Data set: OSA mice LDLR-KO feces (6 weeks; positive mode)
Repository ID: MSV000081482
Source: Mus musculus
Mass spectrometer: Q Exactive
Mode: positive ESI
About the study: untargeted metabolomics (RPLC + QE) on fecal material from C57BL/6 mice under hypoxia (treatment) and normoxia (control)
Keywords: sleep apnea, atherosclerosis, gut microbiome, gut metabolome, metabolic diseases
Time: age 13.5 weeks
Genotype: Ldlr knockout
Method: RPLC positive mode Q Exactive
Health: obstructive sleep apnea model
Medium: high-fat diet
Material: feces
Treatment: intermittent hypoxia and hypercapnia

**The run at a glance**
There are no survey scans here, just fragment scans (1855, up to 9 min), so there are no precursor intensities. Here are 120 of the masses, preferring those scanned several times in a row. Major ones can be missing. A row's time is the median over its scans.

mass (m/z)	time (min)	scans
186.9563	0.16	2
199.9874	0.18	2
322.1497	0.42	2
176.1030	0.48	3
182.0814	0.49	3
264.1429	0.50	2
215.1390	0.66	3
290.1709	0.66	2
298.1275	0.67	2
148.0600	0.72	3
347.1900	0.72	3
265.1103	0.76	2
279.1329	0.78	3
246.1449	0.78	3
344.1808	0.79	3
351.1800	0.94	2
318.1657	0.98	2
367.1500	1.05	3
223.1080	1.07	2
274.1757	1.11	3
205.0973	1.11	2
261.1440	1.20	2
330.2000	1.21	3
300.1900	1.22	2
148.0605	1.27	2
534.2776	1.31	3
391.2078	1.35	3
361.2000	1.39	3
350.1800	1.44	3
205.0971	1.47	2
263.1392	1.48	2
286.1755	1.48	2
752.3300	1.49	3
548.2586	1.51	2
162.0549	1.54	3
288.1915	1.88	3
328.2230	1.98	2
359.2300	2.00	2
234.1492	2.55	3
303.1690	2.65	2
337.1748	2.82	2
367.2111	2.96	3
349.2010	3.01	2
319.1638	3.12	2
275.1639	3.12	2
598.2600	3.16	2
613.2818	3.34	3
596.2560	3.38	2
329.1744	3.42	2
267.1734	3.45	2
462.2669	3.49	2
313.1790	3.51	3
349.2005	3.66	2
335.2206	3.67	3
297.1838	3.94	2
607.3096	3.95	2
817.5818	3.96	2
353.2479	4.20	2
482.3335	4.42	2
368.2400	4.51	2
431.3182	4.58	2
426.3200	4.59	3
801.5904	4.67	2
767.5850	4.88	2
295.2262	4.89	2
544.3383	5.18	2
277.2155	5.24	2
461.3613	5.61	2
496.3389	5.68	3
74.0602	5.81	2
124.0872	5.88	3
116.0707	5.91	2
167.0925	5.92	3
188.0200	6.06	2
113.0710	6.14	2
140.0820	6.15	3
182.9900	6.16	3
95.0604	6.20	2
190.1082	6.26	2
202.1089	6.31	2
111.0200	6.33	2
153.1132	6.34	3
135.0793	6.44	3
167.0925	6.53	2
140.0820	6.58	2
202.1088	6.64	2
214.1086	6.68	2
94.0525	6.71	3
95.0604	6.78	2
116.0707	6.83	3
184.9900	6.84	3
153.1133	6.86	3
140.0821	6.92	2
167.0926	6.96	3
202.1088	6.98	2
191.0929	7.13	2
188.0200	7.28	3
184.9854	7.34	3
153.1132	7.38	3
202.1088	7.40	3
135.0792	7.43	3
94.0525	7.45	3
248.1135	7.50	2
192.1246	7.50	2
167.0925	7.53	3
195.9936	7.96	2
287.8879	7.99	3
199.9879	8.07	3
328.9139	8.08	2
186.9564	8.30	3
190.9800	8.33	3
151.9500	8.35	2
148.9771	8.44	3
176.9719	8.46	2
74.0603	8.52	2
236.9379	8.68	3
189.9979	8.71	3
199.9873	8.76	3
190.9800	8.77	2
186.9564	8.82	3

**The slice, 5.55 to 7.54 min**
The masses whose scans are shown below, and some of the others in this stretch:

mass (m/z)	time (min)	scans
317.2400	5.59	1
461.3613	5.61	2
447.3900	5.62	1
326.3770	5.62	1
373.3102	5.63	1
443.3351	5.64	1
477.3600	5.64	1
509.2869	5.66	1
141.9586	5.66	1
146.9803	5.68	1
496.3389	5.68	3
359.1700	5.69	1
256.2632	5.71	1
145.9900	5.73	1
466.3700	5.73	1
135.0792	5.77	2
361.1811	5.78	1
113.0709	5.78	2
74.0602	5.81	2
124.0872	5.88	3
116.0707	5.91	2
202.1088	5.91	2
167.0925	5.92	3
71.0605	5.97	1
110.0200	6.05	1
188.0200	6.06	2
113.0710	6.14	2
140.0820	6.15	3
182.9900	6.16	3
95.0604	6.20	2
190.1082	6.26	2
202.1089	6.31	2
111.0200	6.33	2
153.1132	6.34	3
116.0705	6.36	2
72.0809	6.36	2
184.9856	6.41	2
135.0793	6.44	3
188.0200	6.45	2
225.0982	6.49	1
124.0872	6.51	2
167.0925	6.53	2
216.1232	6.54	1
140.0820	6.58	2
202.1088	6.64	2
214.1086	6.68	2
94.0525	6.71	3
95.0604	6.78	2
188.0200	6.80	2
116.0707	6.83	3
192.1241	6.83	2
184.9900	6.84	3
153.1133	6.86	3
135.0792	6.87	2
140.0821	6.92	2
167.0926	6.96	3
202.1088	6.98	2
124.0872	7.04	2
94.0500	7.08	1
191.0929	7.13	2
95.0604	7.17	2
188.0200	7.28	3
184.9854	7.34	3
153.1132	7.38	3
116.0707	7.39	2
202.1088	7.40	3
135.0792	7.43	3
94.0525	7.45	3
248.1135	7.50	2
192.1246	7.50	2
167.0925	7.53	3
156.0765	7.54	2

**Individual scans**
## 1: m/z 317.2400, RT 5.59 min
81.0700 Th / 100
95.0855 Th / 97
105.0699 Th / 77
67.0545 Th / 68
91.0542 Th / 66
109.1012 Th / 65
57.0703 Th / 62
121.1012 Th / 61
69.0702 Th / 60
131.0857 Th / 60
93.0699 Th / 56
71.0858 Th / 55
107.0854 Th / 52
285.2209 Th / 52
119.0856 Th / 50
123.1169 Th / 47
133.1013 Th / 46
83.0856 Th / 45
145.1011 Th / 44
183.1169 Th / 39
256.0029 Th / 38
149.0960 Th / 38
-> Low-mass fragments fit 109.1012 C8H13+, 107.0854 C8H11+, 105.0699 C8H9+, 95.0855 C7H11+, 93.0699 C7H9+, 91.0542 C7H7+, 83.0856 C6H11+, 81.0700 C6H9+, 71.0858 C5H11+, 69.0702 C5H9+, 67.0545 C5H7+, 57.0703 C4H9+. Often a marker: 91.0542 (benzyl or tropylium); isomers are possible.

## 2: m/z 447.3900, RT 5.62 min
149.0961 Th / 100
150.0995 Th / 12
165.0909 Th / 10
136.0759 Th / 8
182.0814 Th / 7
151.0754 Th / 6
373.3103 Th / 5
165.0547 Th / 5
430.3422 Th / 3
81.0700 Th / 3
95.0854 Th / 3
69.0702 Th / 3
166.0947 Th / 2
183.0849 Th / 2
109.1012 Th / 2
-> Tentative formulas, best first: C23H51N4O4+, score 0.10.

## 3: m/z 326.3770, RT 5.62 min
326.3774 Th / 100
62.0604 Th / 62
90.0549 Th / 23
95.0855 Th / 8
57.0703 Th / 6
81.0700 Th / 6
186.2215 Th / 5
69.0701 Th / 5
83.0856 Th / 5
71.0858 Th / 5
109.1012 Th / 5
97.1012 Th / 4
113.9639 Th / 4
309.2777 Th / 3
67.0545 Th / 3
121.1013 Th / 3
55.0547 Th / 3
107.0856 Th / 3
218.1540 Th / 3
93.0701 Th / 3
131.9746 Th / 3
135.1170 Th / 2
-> Ion formula probably C22H48N+. This scan alone may not settle the call.

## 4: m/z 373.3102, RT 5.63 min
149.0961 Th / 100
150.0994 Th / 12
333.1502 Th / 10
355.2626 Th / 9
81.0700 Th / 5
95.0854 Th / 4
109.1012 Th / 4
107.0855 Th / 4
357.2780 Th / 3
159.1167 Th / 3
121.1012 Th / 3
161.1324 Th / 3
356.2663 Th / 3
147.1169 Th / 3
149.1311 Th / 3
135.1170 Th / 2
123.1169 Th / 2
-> Low-mass fragments fit 81.0700 C6H9+. Tentative formulas, best first: C25H41O2+, score 0.22.

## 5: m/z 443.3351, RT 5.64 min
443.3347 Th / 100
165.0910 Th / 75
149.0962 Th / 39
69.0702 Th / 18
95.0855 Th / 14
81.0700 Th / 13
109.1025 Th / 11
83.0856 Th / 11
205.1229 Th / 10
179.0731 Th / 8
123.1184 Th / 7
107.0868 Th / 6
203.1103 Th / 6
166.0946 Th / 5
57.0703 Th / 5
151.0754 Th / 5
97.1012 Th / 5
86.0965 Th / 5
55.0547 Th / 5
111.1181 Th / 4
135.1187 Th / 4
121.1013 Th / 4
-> Ion C23H48NaO6+, likely [M+Na]+ of C23H48O6; structure open. This ion alone may not settle the call.
Annotated peaks: 443.3347 = C23H48NaO6+ (precursor) | 165.0910 = C10H13O2+ | 151.0754 = C9H11O2+ | 149.0962 = C10H13O+ | 121.1013 = C9H13+ | 97.1012 = C7H13+ | 95.0855 = C7H11+ | 83.0856 = C6H11+ | 81.0700 = C6H9+ | 69.0702 = C5H9+ | 57.0703 = C4H9+ | 55.0547 = C4H7+

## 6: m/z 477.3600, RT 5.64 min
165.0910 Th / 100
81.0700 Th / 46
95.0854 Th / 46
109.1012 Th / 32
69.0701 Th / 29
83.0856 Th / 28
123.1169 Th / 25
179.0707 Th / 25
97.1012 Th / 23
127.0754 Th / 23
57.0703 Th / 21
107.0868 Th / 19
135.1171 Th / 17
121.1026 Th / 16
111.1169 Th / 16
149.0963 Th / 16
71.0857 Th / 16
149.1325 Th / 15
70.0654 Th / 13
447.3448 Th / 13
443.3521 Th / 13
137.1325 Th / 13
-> Low-mass fragments fit 149.1325 C11H17+, 137.1325 C10H17+, 135.1171 C10H15+, 123.1169 C9H15+, 111.1169 C8H15+, 109.1012 C8H13+, 97.1012 C7H13+, 95.0854 C7H11+, 83.0856 C6H11+, 81.0700 C6H9+, 71.0857 C5H11+, 70.0654 C4H8N+, 69.0701 C5H9+, 57.0703 C4H9+.

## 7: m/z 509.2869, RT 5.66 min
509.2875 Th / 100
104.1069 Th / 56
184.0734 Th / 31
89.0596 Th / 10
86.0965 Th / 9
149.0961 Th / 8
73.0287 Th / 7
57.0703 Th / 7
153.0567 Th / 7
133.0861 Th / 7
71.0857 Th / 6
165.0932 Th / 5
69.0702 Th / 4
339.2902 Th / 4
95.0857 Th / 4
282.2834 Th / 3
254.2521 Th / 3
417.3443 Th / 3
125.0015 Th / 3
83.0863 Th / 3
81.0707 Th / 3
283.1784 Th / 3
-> Low-mass fragments fit 104.1069 C5H14NO+, 95.0857 C7H11+, 89.0596 C4H9O2+, 86.0965 C5H12N+, 73.0287 C3H5O2+, 71.0857 C5H11+, 69.0702 C5H9+, 57.0703 C4H9+. Often a marker: 104.1069 (choline), 89.0596 (polyethylene glycol unit); isomers are possible.

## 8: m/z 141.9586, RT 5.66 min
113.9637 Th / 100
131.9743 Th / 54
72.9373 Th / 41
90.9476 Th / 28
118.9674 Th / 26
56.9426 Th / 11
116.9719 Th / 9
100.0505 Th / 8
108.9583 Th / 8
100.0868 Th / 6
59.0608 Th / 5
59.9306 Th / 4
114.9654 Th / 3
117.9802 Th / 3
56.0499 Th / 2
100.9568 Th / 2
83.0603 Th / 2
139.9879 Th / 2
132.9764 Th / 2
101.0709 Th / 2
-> Reads as inorganic or metal-containing ion.

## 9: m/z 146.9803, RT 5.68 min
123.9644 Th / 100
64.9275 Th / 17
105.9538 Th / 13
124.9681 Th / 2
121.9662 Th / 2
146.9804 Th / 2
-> Probably not a sample metabolite as such: magnesium adduct ion, MgC2H4N2O2Cl+.

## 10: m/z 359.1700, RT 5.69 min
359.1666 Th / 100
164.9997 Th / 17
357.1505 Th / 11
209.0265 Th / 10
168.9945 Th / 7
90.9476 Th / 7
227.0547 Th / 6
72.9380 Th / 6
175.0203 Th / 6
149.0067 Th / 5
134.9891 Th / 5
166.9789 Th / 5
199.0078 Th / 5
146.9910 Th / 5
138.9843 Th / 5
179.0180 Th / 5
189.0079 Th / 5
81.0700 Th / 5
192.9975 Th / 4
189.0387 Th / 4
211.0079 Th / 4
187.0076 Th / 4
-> Probably not a sample metabolite as such: iron adduct ion, FeC17H35O2S+. This scan alone may not settle the call.

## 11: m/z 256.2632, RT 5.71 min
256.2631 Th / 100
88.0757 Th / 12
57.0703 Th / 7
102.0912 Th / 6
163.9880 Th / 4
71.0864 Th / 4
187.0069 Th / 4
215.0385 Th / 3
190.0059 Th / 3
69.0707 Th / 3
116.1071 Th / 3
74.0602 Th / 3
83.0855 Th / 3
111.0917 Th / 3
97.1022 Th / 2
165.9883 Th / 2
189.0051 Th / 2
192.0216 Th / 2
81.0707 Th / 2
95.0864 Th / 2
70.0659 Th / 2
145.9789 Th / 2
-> Tentatively Palmitamide, CCCCCCCCCCCCCCCC(N)=O or a related isomer (C16H33NO, [M+H]+).
Chance of each structure for C16H33NO [M+H]+: 0.26 Palmitamide, CCCCCCCCCCCCCCCC(N)=O | 0.74 something else
Annotated peaks: 256.2631 = C16H34NO+ (precursor) | 116.1071 = C6H14NO+ | 102.0912 = C5H12NO+ | 97.1022 = C7H13+ | 95.0864 = C7H11+ | 88.0757 = C4H10NO+ | 83.0855 = C6H11+ | 81.0707 = C6H9+ | 74.0602 = C3H8NO+ | 71.0864 = C5H11+ | 70.0659 = C4H8N+ | 69.0707 = C5H9+ | 57.0703 = C4H9+

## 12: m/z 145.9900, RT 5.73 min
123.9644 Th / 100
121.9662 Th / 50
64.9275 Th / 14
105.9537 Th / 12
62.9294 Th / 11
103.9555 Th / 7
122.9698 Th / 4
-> Reads as inorganic or metal-containing ion.

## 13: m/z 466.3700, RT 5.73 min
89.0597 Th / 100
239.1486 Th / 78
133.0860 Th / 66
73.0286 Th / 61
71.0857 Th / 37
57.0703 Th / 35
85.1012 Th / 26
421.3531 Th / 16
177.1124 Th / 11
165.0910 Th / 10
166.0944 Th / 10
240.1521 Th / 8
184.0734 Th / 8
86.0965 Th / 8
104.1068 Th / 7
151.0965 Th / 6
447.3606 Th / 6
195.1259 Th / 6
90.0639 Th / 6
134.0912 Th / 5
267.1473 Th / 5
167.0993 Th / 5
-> Ion formula probably C24H52NO7+. This scan alone may not settle the call.
Annotated peaks: 421.3531 = C23H49O6+ | 239.1486 = C10H23O6+ | 165.0910 = C10H13O2+ | 151.0965 = C6H15O4+ | 85.1012 = C6H13+ | 73.0286 = C3H5O2+ | 71.0857 = C5H11+ | 57.0703 = C4H9+

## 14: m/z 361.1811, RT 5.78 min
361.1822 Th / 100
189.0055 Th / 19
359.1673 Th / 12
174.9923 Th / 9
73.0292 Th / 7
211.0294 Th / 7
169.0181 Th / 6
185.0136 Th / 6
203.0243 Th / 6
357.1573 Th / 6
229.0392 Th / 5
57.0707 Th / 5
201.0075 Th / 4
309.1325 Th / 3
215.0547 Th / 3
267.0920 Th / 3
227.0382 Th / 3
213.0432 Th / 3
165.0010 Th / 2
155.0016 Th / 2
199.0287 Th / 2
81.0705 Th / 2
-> Probably not a sample metabolite as such: iron adduct ion, FeC18H31N3O+.

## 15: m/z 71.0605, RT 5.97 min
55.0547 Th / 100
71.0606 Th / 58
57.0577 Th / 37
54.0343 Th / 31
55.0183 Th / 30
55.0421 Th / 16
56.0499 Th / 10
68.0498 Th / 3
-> Ion C3H7N2+, likely [M+H]+ of C3H6N2; structure open.

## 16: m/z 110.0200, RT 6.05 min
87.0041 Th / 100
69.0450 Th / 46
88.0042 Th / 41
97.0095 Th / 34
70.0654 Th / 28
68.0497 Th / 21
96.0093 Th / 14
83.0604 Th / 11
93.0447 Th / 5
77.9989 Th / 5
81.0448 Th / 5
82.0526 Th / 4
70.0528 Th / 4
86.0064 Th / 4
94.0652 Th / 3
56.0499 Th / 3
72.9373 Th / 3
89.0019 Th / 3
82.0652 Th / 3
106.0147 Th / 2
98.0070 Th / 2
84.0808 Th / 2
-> Not annotated.

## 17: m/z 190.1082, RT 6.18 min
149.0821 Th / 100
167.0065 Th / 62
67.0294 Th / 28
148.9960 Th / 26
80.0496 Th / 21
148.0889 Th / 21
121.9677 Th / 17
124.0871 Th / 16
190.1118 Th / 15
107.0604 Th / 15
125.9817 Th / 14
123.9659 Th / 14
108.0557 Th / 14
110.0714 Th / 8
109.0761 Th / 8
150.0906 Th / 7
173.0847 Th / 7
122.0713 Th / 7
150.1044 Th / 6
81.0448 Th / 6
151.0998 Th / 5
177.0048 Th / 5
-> Ion formula probably C9H12N5+.
Annotated peaks: 149.0821 = C7H9N4+ | 124.0871 = C6H10N3+ | 122.0713 = C6H8N3+ | 110.0714 = C5H8N3+ | 109.0761 = C6H9N2+ | 108.0557 = C5H6N3+ | 107.0604 = C6H7N2+ | 81.0448 = C4H5N2+ | 80.0496 = C5H6N+ | 67.0294 = C3H3N2+

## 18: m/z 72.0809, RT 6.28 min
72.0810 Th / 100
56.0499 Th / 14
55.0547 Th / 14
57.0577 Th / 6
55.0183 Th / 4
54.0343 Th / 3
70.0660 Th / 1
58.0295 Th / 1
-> Ion C4H10N+, likely [M+H]+ of C4H9N; structure open.
Chance of each structure for C4H9N [M+H]+: 0.26 Pyrrolidine, C1CCNC1 | 0.08 3-Buten-1-amine, C=CCCN | 0.03 cyclopropyl(methanidyl)azanium, [CH2-][NH2+]C1CC1 | 0.63 something else
Annotated peaks: 72.0810 = C4H10N+ (precursor) | 56.0499 = C3H6N+ | 55.0547 = C4H7+

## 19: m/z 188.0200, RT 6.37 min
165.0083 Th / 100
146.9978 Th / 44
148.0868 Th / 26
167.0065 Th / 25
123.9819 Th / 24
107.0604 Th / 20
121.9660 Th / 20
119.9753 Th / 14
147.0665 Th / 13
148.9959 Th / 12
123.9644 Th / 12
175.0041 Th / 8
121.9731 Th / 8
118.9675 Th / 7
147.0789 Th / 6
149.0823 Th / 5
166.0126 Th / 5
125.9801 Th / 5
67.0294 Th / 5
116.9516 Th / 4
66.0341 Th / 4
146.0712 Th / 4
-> Probably not a sample metabolite as such: calcium adduct ion, CaC3H11NO4Na+.

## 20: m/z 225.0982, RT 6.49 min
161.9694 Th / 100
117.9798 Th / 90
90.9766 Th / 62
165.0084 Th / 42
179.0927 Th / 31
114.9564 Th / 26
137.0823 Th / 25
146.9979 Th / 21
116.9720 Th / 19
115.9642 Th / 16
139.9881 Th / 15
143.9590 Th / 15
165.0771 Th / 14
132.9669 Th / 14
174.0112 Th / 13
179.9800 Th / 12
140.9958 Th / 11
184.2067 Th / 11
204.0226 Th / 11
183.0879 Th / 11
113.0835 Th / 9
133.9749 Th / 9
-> Ion formula probably C9H13N4O3+. This spectrum alone may not be enough to confirm it. Much of the strong signal is not assigned to this ion.

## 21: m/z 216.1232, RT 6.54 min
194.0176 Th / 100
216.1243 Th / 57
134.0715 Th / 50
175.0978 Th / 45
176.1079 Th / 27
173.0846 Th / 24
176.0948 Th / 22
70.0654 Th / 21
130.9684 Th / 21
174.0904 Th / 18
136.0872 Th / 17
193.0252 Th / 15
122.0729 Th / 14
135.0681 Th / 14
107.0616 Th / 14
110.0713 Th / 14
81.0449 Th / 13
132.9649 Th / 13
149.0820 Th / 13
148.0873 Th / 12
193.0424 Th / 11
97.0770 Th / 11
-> Ion formula probably C11H14N5+. This spectrum alone may not be enough to confirm it.

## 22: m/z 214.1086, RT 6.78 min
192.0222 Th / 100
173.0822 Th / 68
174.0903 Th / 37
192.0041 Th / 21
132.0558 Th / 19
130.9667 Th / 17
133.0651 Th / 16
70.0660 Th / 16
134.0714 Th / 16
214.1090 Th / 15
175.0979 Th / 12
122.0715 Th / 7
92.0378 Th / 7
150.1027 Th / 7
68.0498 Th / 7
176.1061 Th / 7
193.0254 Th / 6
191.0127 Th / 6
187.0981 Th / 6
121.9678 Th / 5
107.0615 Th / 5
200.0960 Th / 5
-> Composition C11H12N5+; not identified further. This scan alone may not settle the call.
Annotated peaks: 214.1090 = C11H12N5+ (precursor) | 187.0981 = C10H11N4+ | 175.0979 = C9H11N4+ | 174.0903 = C9H10N4+• | 173.0822 = C9H9N4+ | 134.0714 = C7H8N3+ | 132.0558 = C7H6N3+ | 122.0715 = C6H8N3+ | 70.0660 = C4H8N+ | 68.0498 = C4H6N+

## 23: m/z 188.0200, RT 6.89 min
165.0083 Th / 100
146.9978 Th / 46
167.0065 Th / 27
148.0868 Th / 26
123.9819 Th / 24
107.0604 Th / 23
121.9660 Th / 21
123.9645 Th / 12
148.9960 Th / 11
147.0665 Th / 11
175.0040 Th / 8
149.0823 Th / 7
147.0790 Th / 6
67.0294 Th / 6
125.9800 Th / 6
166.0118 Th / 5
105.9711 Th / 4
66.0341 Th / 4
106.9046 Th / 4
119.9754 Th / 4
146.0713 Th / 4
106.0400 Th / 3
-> Probably not a sample metabolite as such: calcium adduct ion, CaC3H11NO4Na+.

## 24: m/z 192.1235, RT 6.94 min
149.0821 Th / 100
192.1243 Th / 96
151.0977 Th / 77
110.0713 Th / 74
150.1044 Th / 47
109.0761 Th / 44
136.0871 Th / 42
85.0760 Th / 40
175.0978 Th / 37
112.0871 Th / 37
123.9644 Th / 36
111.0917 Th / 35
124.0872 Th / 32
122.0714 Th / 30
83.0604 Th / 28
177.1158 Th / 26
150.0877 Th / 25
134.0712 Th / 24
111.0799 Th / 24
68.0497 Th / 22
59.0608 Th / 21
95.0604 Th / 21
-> Ion formula probably C9H14N5+.
Annotated peaks: 192.1243 = C9H14N5+ (precursor) | 175.0978 = C9H11N4+ | 151.0977 = C7H11N4+ | 149.0821 = C7H9N4+ | 136.0871 = C7H10N3+ | 134.0712 = C7H8N3+ | 124.0872 = C6H10N3+ | 122.0714 = C6H8N3+ | 112.0871 = C5H10N3+ | 111.0917 = C6H11N2+ | 110.0713 = C5H8N3+ | 109.0761 = C6H9N2+ | 95.0604 = C5H7N2+ | 85.0760 = C4H9N2+ | 83.0604 = C4H7N2+ | 68.0497 = C4H6N+ | 59.0608 = C2H7N2+

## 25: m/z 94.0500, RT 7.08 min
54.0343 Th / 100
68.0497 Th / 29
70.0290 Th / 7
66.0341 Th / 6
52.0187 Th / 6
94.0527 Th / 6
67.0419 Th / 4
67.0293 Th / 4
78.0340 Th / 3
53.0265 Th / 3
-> Unassigned.

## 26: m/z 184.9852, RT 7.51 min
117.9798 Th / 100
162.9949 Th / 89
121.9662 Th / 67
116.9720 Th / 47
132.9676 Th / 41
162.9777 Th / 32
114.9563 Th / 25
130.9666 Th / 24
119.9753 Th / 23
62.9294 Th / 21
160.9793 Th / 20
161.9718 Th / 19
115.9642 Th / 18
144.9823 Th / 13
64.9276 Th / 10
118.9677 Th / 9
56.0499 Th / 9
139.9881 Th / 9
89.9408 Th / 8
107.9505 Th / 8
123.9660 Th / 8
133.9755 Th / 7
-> Reads as inorganic or metal-containing ion.

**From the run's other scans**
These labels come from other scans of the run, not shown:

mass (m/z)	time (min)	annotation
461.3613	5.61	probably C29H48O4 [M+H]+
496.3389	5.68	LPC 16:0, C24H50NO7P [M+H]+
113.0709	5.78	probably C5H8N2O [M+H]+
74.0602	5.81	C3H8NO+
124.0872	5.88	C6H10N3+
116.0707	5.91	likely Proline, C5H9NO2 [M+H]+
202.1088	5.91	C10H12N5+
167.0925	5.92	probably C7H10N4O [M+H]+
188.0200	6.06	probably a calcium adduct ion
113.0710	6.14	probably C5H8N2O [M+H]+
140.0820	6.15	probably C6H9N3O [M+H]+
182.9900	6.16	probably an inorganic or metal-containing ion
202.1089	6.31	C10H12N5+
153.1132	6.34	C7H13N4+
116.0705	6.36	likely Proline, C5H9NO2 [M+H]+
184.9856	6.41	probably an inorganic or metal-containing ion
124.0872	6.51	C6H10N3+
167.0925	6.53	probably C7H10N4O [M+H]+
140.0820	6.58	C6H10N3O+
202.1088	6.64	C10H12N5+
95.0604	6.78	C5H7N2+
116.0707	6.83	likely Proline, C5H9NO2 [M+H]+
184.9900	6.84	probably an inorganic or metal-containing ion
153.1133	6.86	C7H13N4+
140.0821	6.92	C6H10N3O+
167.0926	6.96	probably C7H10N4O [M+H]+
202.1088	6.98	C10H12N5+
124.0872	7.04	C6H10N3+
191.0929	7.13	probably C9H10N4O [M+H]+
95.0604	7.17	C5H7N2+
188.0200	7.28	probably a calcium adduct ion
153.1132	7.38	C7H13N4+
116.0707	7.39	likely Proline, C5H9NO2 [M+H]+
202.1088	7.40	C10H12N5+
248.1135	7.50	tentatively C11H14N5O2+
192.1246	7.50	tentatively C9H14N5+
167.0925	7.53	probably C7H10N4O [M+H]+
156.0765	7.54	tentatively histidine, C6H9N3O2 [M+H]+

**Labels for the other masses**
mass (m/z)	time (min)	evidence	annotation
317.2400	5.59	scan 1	unlabelled
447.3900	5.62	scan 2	unlabelled
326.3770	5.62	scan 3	tentatively C22H48N+
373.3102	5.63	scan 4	unlabelled
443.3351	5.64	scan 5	probably C23H48O6 [M+Na]+
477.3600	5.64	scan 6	unlabelled
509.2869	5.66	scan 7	unlabelled
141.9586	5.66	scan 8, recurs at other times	probably an inorganic or metal-containing ion (perhaps background, or a peak's tail)
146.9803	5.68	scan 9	probably a magnesium adduct ion
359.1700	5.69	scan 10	probably an iron adduct ion
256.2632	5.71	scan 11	tentatively Palmitamide or an isomer, C16H33NO [M+H]+, usually a lab contaminant
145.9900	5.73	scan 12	probably an inorganic or metal-containing ion
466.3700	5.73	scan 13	tentatively C24H52NO7+
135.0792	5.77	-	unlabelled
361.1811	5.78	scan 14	probably an iron adduct ion
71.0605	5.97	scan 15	probably C3H6N2 [M+H]+
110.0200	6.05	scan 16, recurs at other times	unlabelled (perhaps background, or a peak's tail)
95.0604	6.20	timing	probably [M+H-H2O]+ of the molecule that gives 113.0710 (C5H8N2O)
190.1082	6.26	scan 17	tentatively C9H12N5+
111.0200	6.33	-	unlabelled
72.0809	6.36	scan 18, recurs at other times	probably C4H9N [M+H]+ (perhaps background, or a peak's tail)
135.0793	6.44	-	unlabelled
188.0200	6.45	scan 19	probably a calcium adduct ion
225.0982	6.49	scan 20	tentatively C9H13N4O3+ (the spectrum may be mixed)
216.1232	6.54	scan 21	tentatively C11H14N5+
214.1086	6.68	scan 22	probably C11H12N5+
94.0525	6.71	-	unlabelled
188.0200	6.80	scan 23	probably a calcium adduct ion
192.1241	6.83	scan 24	tentatively C9H14N5+
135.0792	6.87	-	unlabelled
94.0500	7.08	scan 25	unlabelled
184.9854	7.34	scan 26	probably an inorganic or metal-containing ion
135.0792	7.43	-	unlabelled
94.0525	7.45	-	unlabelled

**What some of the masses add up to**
- At 6.14 min, 2 masses probably come from one molecule, C5H8N2O: 113.0710 [M+H]+ and 95.0604 [M+H-H2O]+.